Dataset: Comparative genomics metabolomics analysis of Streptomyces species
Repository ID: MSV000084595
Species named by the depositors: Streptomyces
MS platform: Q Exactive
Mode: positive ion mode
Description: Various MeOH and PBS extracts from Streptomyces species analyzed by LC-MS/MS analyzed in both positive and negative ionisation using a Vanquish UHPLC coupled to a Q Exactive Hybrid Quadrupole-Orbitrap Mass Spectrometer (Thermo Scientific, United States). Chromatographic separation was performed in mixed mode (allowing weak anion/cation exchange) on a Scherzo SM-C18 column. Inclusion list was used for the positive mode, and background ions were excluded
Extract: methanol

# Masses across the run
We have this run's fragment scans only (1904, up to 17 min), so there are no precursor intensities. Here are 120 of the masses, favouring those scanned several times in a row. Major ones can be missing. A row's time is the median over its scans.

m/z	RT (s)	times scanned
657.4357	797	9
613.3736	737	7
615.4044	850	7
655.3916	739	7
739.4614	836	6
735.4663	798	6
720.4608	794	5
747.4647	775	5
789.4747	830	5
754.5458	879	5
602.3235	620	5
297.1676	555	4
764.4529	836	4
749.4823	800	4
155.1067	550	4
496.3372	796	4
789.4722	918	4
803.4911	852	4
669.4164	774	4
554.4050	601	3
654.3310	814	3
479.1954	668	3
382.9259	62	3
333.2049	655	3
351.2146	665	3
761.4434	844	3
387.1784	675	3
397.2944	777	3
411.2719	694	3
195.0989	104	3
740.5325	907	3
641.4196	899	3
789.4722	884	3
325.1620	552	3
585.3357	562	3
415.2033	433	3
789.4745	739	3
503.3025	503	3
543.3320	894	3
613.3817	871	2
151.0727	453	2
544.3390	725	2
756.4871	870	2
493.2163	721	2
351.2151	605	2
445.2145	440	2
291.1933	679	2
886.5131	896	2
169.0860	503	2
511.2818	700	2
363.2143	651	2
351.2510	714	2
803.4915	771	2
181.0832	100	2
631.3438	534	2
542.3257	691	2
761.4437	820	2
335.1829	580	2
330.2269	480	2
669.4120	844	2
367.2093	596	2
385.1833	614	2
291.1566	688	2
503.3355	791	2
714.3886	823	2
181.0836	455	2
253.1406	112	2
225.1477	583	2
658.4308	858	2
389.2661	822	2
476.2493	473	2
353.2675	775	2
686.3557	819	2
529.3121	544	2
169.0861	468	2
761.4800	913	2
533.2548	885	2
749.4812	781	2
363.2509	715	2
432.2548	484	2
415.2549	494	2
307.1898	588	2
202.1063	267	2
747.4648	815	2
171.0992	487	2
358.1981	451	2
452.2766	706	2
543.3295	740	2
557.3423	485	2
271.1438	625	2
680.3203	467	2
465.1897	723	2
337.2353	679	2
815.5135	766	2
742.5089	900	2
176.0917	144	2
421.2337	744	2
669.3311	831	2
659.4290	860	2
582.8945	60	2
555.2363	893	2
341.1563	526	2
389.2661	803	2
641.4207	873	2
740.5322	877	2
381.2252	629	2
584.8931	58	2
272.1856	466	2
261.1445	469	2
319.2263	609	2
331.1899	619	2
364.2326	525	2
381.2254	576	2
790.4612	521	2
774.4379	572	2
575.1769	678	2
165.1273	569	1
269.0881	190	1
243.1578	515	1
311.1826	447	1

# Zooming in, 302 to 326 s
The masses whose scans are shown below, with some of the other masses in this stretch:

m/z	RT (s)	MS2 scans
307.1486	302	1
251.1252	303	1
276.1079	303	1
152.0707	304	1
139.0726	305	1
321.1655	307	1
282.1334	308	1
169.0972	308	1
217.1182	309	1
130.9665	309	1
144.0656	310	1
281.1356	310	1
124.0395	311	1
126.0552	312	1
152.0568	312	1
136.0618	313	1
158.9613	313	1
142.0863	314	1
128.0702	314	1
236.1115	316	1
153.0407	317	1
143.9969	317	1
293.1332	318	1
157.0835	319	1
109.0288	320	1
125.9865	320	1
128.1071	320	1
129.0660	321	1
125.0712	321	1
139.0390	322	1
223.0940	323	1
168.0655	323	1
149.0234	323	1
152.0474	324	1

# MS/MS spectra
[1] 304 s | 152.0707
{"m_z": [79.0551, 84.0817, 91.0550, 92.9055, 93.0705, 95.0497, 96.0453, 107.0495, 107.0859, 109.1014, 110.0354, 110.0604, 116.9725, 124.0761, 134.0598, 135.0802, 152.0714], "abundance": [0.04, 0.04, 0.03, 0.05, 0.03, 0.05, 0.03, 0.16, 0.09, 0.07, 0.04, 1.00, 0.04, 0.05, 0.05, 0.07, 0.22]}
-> Ion C8H10NO2+, likely [M+H]+ of C8H9NO2; structure open.
Peak formulas, by exact mass:
m/z 95.0497 C6H7O+ loss of C2H3NO
m/z 107.0495 C7H7O+ loss of CH3NO
m/z 110.0604 C6H8NO+ loss of C2H2O
m/z 124.0761 C7H10NO+ loss of CO
m/z 134.0598 C8H8NO+ loss of H2O
m/z 152.0714 precursor
Ranked candidates for C8H9NO2 [M+H]+:
Acetaminophen, CC(=O)Nc1ccc(O)cc1: 29%
3-Acetamidophenol, CC(=O)Nc1cccc(O)c1: 13%
N-(6-oxocyclohexa-1,4-dien-1-yl)acetamide, CC(=O)NC1=CCC=CC1=O: 3%
none of these: 55%

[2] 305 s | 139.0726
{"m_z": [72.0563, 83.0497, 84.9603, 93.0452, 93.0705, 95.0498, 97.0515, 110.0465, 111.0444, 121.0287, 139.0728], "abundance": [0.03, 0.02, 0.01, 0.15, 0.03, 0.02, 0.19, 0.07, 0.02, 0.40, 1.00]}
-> Ion formula probably C4H7N6+. This spectrum alone may not be enough to confirm it.

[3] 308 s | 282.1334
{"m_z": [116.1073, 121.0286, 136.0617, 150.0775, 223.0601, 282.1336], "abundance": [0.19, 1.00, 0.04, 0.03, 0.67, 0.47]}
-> Ion formula probably C14H20NO5+.
Peak formulas, by exact mass:
m/z 116.1073 C6H14NO+ loss of C8H6O4
m/z 121.0286 C7H5O2+ loss of C7H15NO3
m/z 223.0601 C11H11O5+ loss of C3H9N
m/z 282.1336 precursor

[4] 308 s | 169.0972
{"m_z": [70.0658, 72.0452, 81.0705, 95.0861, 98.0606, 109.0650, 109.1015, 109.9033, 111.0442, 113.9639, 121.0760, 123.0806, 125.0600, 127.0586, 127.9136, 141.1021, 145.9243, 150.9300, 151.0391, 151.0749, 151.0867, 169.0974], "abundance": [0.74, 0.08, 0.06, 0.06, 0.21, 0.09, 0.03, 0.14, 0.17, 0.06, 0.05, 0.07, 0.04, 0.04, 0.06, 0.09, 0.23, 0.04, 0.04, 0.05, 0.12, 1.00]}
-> [M+H]+ of C8H12N2O2; a weak lead is Cyclo(-Ala-Pro), CC1N=C(O)C2CCCN2C1=O or something close to it.
Peak formulas, by exact mass:
m/z 70.0658 C4H8N+ loss of C4H5NO2
m/z 72.0452 C3H6NO+ loss of C5H7NO
m/z 81.0705 C6H9+ loss of C2H4N2O2
m/z 95.0861 C7H11+ loss of CH2N2O2
m/z 98.0606 C5H8NO+ loss of C3H5NO
m/z 109.0650 C7H9O+ loss of CH4N2O
m/z 111.0442 C6H7O2+ loss of C2H6N2
m/z 121.0760 C7H9N2+ loss of CH4O2
m/z 125.0600 C7H9O2+ loss of CH4N2
m/z 141.1021 C7H13N2O+ loss of CO
m/z 151.0867 C8H11N2O+ loss of H2O
m/z 169.0974 precursor
Ranked candidates for C8H12N2O2 [M+H]+:
Cyclo(-Ala-Pro), CC1N=C(O)C2CCCN2C1=O: 34%
N-prop-2-enoylpyrrolidine-2-carboxamide, C=CC(=O)NC(=O)C1CCCN1: 4%
none of these: 62%

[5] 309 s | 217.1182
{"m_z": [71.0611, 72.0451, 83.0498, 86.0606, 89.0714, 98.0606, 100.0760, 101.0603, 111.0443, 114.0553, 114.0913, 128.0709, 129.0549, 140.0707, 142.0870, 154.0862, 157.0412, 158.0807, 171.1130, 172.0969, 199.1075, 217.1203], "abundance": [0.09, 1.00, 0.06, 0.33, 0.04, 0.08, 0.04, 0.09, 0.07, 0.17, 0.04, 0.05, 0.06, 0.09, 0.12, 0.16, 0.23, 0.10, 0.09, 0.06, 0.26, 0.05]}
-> Ion C9H17N2O4+, likely [M+H]+ of C9H16N2O4; structure open. This scan alone may not settle the call.
Peak formulas, by exact mass:
m/z 71.0611 C3H7N2+ loss of C6H10O4
m/z 72.0451 C3H6NO+ loss of C6H11NO3
m/z 83.0498 C5H7O+ loss of C4H10N2O3
m/z 86.0606 C4H8NO+ loss of C5H9NO3
m/z 89.0714 C3H9N2O+ loss of C6H8O3
m/z 98.0606 C5H8NO+ loss of C4H9NO3
m/z 100.0760 C5H10NO+ loss of C4H7NO3
m/z 101.0603 C5H9O2+ loss of C4H8N2O2
m/z 111.0443 C6H7O2+ loss of C3H10N2O2
m/z 114.0553 C5H8NO2+ loss of C4H9NO2
m/z 114.0913 C6H12NO+ loss of C3H5NO3
m/z 128.0709 C6H10NO2+ loss of C3H7NO2
m/z 129.0549 C6H9O3+ loss of C3H8N2O
m/z 140.0707 C7H10NO2+ loss of C2H7NO2
m/z 142.0870 C7H12NO2+ loss of C2H5NO2
m/z 154.0862 C8H12NO2+ loss of CH5NO2
m/z 158.0807 C7H12NO3+ loss of C2H5NO
m/z 171.1130 C8H15N2O2+ loss of CH2O2
m/z 172.0969 C8H14NO3+ loss of CH3NO
m/z 199.1075 C9H15N2O3+ loss of H2O
m/z 217.1203 precursor
Ranked candidates for C9H16N2O4 [M+H]+:
4-(3-acetamidopropanoylamino)butanoic acid, CC(=O)NCCC(=O)NCCCC(=O)O (in silico): 15%
4-(2-acetamidopropanoylamino)butanoic acid, CC(=O)NC(C)C(=O)NCCCC(=O)O: 5%
none of these: 80%

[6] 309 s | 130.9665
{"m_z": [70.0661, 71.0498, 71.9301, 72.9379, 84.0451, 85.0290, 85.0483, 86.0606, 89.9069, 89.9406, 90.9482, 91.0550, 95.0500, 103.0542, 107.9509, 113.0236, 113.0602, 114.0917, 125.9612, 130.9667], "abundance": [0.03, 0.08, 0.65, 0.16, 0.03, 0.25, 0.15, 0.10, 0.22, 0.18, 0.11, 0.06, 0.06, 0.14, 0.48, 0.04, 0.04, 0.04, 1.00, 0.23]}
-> Likely inorganic or metal-containing ion.

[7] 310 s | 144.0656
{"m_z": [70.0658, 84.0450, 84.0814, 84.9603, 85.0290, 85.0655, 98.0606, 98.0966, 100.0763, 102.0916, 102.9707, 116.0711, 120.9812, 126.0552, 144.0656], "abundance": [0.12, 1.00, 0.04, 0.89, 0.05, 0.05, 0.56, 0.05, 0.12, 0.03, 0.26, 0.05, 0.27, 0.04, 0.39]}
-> Ion formula C6H10NO3+; adduct and structure open. This scan alone may not settle the call.
Peak formulas, by exact mass:
m/z 70.0658 C4H8N+ loss of C2H2O3
m/z 84.0450 C4H6NO+ loss of C2H4O2
m/z 85.0290 C4H5O2+ loss of C2H5NO
m/z 85.0655 C5H9O+ loss of CHNO2
m/z 98.0606 C5H8NO+ loss of CH2O2
m/z 100.0763 C5H10NO+ loss of CO2
m/z 116.0711 C5H10NO2+ loss of CO
m/z 126.0552 C6H8NO2+ loss of H2O
m/z 144.0656 precursor

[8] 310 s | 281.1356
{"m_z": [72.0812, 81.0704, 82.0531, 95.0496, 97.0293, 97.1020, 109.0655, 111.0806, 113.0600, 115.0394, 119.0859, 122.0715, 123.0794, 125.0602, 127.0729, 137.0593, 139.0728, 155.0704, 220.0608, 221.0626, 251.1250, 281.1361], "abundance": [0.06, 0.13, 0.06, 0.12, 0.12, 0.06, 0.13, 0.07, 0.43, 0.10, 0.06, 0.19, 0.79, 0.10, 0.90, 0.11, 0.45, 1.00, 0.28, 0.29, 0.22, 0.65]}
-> Precursor loses CH2O to 251.1250. Small ions: 155.0704 C8H11O3+, 125.0602 C7H9O2+, 122.0715 C6H8N3+, 119.0859 C9H11+, 115.0394 C5H7O3+, 113.0600 C6H9O2+, 111.0806 C7H11O+, 109.0655 C7H9O+, 97.1020 C7H13+, 95.0496 C6H7O+, 81.0704 C6H9+, 72.0812 C4H10N+. Tentative formulas, best first: C11H17N6O3+ 0.25. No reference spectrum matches.

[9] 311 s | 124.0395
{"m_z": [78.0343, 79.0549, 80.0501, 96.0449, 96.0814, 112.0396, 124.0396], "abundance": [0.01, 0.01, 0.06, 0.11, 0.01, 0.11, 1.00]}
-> Ion C6H6NO2+, likely [M+H]+ of C6H5NO2; structure open.
Peak formulas, by exact mass:
m/z 78.0343 C5H4N+ loss of CH2O2
m/z 80.0501 C5H6N+ loss of CO2
m/z 96.0449 C5H6NO+ loss of CO
m/z 124.0396 precursor

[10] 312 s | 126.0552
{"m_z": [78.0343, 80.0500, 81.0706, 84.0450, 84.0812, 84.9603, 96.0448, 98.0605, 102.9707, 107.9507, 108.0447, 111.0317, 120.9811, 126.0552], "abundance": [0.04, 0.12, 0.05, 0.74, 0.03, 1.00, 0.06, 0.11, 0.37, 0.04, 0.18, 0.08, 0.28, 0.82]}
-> Ion C6H8NO2+, likely [M+H]+ of C6H7NO2; structure open.

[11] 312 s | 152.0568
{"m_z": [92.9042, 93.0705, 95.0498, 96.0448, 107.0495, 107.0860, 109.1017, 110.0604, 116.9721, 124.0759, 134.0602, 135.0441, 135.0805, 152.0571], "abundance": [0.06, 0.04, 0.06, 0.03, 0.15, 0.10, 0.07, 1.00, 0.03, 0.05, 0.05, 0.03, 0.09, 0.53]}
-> Small ions: 110.0604 C6H8NO+, 107.0495 C7H7O+, 95.0498 C6H7O+. Formula: undetermined. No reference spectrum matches.

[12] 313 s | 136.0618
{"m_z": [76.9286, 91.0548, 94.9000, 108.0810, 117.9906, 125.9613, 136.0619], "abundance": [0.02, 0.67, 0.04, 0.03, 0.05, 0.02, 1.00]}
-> Ion formula C5H6N5+; adduct and structure open.

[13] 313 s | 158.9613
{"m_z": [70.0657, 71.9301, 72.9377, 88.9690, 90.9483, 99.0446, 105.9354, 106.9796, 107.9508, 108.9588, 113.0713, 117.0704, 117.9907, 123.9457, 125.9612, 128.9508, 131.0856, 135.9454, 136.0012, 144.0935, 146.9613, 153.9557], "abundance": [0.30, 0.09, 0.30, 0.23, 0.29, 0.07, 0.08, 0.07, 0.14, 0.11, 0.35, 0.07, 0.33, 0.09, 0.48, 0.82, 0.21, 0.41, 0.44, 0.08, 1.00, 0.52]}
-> Likely salt cluster ion.

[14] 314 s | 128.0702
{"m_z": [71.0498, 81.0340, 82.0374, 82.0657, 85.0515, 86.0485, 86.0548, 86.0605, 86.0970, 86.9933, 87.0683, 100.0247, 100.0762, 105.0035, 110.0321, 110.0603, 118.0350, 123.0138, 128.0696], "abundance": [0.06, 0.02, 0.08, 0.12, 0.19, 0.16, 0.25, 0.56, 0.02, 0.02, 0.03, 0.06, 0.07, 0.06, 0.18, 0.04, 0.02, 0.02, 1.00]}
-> Precursor loses CO to 100.0762, C2H2O to 86.0605, CH2O2 to 82.0657. Small ions: 110.0603 C6H8NO+, 100.0762 C5H10NO+, 86.0605 C4H8NO+, 82.0657 C5H8N+, 71.0498 C4H7O+. Formula: undetermined. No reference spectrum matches.

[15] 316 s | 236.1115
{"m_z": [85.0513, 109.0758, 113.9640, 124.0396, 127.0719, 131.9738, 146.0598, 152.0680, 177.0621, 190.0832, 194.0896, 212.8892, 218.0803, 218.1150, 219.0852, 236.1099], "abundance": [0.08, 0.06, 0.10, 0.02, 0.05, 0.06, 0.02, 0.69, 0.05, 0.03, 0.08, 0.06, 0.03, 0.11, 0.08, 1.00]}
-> Precursor loses NH3 to 219.0852. Small ions: 109.0758 C6H9N2+. Formula: undetermined. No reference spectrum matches.

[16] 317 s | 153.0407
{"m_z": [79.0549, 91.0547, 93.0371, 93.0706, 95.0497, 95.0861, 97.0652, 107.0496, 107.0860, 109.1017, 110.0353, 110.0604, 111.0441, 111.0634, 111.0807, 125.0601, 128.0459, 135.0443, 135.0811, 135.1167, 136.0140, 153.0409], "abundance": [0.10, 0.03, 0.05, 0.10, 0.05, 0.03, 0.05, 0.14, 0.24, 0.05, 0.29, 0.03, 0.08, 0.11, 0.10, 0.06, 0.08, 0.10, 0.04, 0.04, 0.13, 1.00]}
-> Ion formula C5H5N4O2+; adduct and structure open.

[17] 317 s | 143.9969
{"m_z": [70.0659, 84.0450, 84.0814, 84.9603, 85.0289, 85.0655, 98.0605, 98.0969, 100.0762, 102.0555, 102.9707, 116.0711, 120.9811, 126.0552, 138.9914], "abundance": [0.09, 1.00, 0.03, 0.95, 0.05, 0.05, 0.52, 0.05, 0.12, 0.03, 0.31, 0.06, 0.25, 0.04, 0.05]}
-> Formula: undetermined. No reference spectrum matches.

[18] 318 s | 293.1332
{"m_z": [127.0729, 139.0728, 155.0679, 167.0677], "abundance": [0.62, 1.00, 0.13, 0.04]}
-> Formula: undetermined. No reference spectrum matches.

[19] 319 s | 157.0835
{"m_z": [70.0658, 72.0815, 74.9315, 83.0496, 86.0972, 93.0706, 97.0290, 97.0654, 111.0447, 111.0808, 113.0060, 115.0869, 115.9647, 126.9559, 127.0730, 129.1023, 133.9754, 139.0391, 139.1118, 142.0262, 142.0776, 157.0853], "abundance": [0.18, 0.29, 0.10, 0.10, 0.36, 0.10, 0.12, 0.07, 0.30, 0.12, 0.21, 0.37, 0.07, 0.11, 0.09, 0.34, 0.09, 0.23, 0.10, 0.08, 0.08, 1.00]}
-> Precursor loses CH2O to 127.0730. Small ions: 115.0869 C5H11N2O+, 111.0447 C6H7O2+, 97.0290 C5H5O2+, 83.0496 C5H7O+. Formula: undetermined. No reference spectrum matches.

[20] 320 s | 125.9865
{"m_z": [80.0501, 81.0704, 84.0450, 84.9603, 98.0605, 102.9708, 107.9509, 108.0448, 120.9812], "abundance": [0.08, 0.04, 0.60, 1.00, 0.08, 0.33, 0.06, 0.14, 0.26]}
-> Probably not a sample metabolite as such: calcium adduct ion, CaC3H4NO2+.

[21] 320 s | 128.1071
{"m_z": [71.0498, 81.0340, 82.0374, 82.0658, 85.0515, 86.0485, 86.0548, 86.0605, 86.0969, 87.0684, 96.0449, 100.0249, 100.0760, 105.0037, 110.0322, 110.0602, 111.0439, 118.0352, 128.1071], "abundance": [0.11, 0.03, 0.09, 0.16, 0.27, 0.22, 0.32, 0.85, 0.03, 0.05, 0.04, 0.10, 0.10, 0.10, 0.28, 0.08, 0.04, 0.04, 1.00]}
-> Ion formula probably C7H14NO+.
Peak formulas, by exact mass:
m/z 71.0498 C4H7O+ loss of C3H7N
m/z 82.0658 C5H8N+ loss of C2H6O
m/z 86.0605 C4H8NO+ loss of C3H6
m/z 100.0760 C5H10NO+ loss of C2H4
m/z 128.1071 precursor

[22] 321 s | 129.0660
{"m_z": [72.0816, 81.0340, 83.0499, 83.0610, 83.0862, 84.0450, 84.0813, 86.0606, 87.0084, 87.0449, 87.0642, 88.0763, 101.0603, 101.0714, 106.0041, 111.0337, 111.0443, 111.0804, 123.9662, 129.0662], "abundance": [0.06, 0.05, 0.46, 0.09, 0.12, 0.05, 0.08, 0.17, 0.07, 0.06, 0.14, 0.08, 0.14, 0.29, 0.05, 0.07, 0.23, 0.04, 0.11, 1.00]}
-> Ion C5H9N2O2+, likely [M+H]+ of C5H8N2O2; structure open.

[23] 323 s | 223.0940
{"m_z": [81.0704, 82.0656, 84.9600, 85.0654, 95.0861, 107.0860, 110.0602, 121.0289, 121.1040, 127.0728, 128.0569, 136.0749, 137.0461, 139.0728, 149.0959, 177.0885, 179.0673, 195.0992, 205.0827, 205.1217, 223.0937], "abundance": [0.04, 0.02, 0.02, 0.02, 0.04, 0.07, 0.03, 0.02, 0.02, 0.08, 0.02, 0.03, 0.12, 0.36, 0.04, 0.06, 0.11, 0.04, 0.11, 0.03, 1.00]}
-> Ion formula probably C8H11N6O2+.
Peak formulas, by exact mass:
m/z 82.0656 C5H8N+ loss of C3H3N5O2
m/z 137.0461 C5H5N4O+ loss of C3H6N2O
m/z 177.0885 C7H9N6+ loss of CH2O2
m/z 179.0673 C6H7N6O+ loss of C2H4O
m/z 195.0992 C7H11N6O+ loss of CO
m/z 223.0937 precursor

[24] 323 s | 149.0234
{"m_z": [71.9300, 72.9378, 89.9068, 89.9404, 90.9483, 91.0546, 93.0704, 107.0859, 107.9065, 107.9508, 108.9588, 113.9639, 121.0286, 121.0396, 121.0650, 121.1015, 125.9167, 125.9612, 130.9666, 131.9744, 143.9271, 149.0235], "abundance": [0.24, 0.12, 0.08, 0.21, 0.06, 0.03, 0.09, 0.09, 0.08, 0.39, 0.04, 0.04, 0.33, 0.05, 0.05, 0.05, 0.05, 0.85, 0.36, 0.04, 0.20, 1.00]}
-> Likely inorganic or metal-containing ion.

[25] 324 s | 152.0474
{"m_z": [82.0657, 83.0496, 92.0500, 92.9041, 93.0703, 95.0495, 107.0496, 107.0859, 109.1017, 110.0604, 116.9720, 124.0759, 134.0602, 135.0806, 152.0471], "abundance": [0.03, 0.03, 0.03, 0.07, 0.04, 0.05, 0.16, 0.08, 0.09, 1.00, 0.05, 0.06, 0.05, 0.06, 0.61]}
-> Small ions: 107.0496 C7H7O+, 95.0495 C6H7O+. Formula: undetermined. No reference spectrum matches.

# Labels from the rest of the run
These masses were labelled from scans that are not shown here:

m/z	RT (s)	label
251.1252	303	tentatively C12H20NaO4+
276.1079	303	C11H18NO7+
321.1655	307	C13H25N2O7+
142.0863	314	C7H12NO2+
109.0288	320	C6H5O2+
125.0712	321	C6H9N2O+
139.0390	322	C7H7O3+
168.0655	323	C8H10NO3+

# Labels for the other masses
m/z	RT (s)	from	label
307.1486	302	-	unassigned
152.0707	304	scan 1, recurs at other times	probably C8H9NO2 [M+H]+ (perhaps background, or a peak's tail)
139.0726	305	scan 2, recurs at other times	tentatively C4H7N6+ (perhaps background, or a peak's tail)
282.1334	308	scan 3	tentatively C14H20NO5+
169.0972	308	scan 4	tentatively Cyclo(-Ala-Pro) or an isomer, C8H12N2O2 [M+H]+
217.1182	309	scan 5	probably C9H16N2O4 [M+H]+
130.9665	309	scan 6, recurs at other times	probably an inorganic or metal-containing ion (perhaps background, or a peak's tail)
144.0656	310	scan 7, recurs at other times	probably C6H10NO3+ (perhaps background, or a peak's tail)
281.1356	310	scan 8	unassigned
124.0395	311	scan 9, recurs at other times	probably C6H5NO2 [M+H]+ (perhaps background, or a peak's tail)
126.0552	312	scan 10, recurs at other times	probably C6H7NO2 [M+H]+ (perhaps background, or a peak's tail)
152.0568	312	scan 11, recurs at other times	unassigned (perhaps background, or a peak's tail)
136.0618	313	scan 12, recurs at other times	probably C5H6N5+ (perhaps background, or a peak's tail)
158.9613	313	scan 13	probably a salt cluster ion
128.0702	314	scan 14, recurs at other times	unassigned (perhaps background, or a peak's tail)
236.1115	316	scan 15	unassigned
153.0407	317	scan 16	probably C5H5N4O2+
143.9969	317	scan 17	unassigned
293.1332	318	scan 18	unassigned
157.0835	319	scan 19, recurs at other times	unassigned (perhaps background, or a peak's tail)
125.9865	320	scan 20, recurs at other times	probably a calcium adduct ion (perhaps background, or a peak's tail)
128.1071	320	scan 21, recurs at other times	tentatively C7H14NO+ (perhaps background, or a peak's tail)
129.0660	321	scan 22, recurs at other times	probably C5H8N2O2 [M+H]+ (perhaps background, or a peak's tail)
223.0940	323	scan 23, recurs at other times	tentatively C8H11N6O2+ (perhaps background, or a peak's tail)
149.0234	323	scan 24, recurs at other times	probably an inorganic or metal-containing ion (perhaps background, or a peak's tail)
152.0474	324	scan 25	unassigned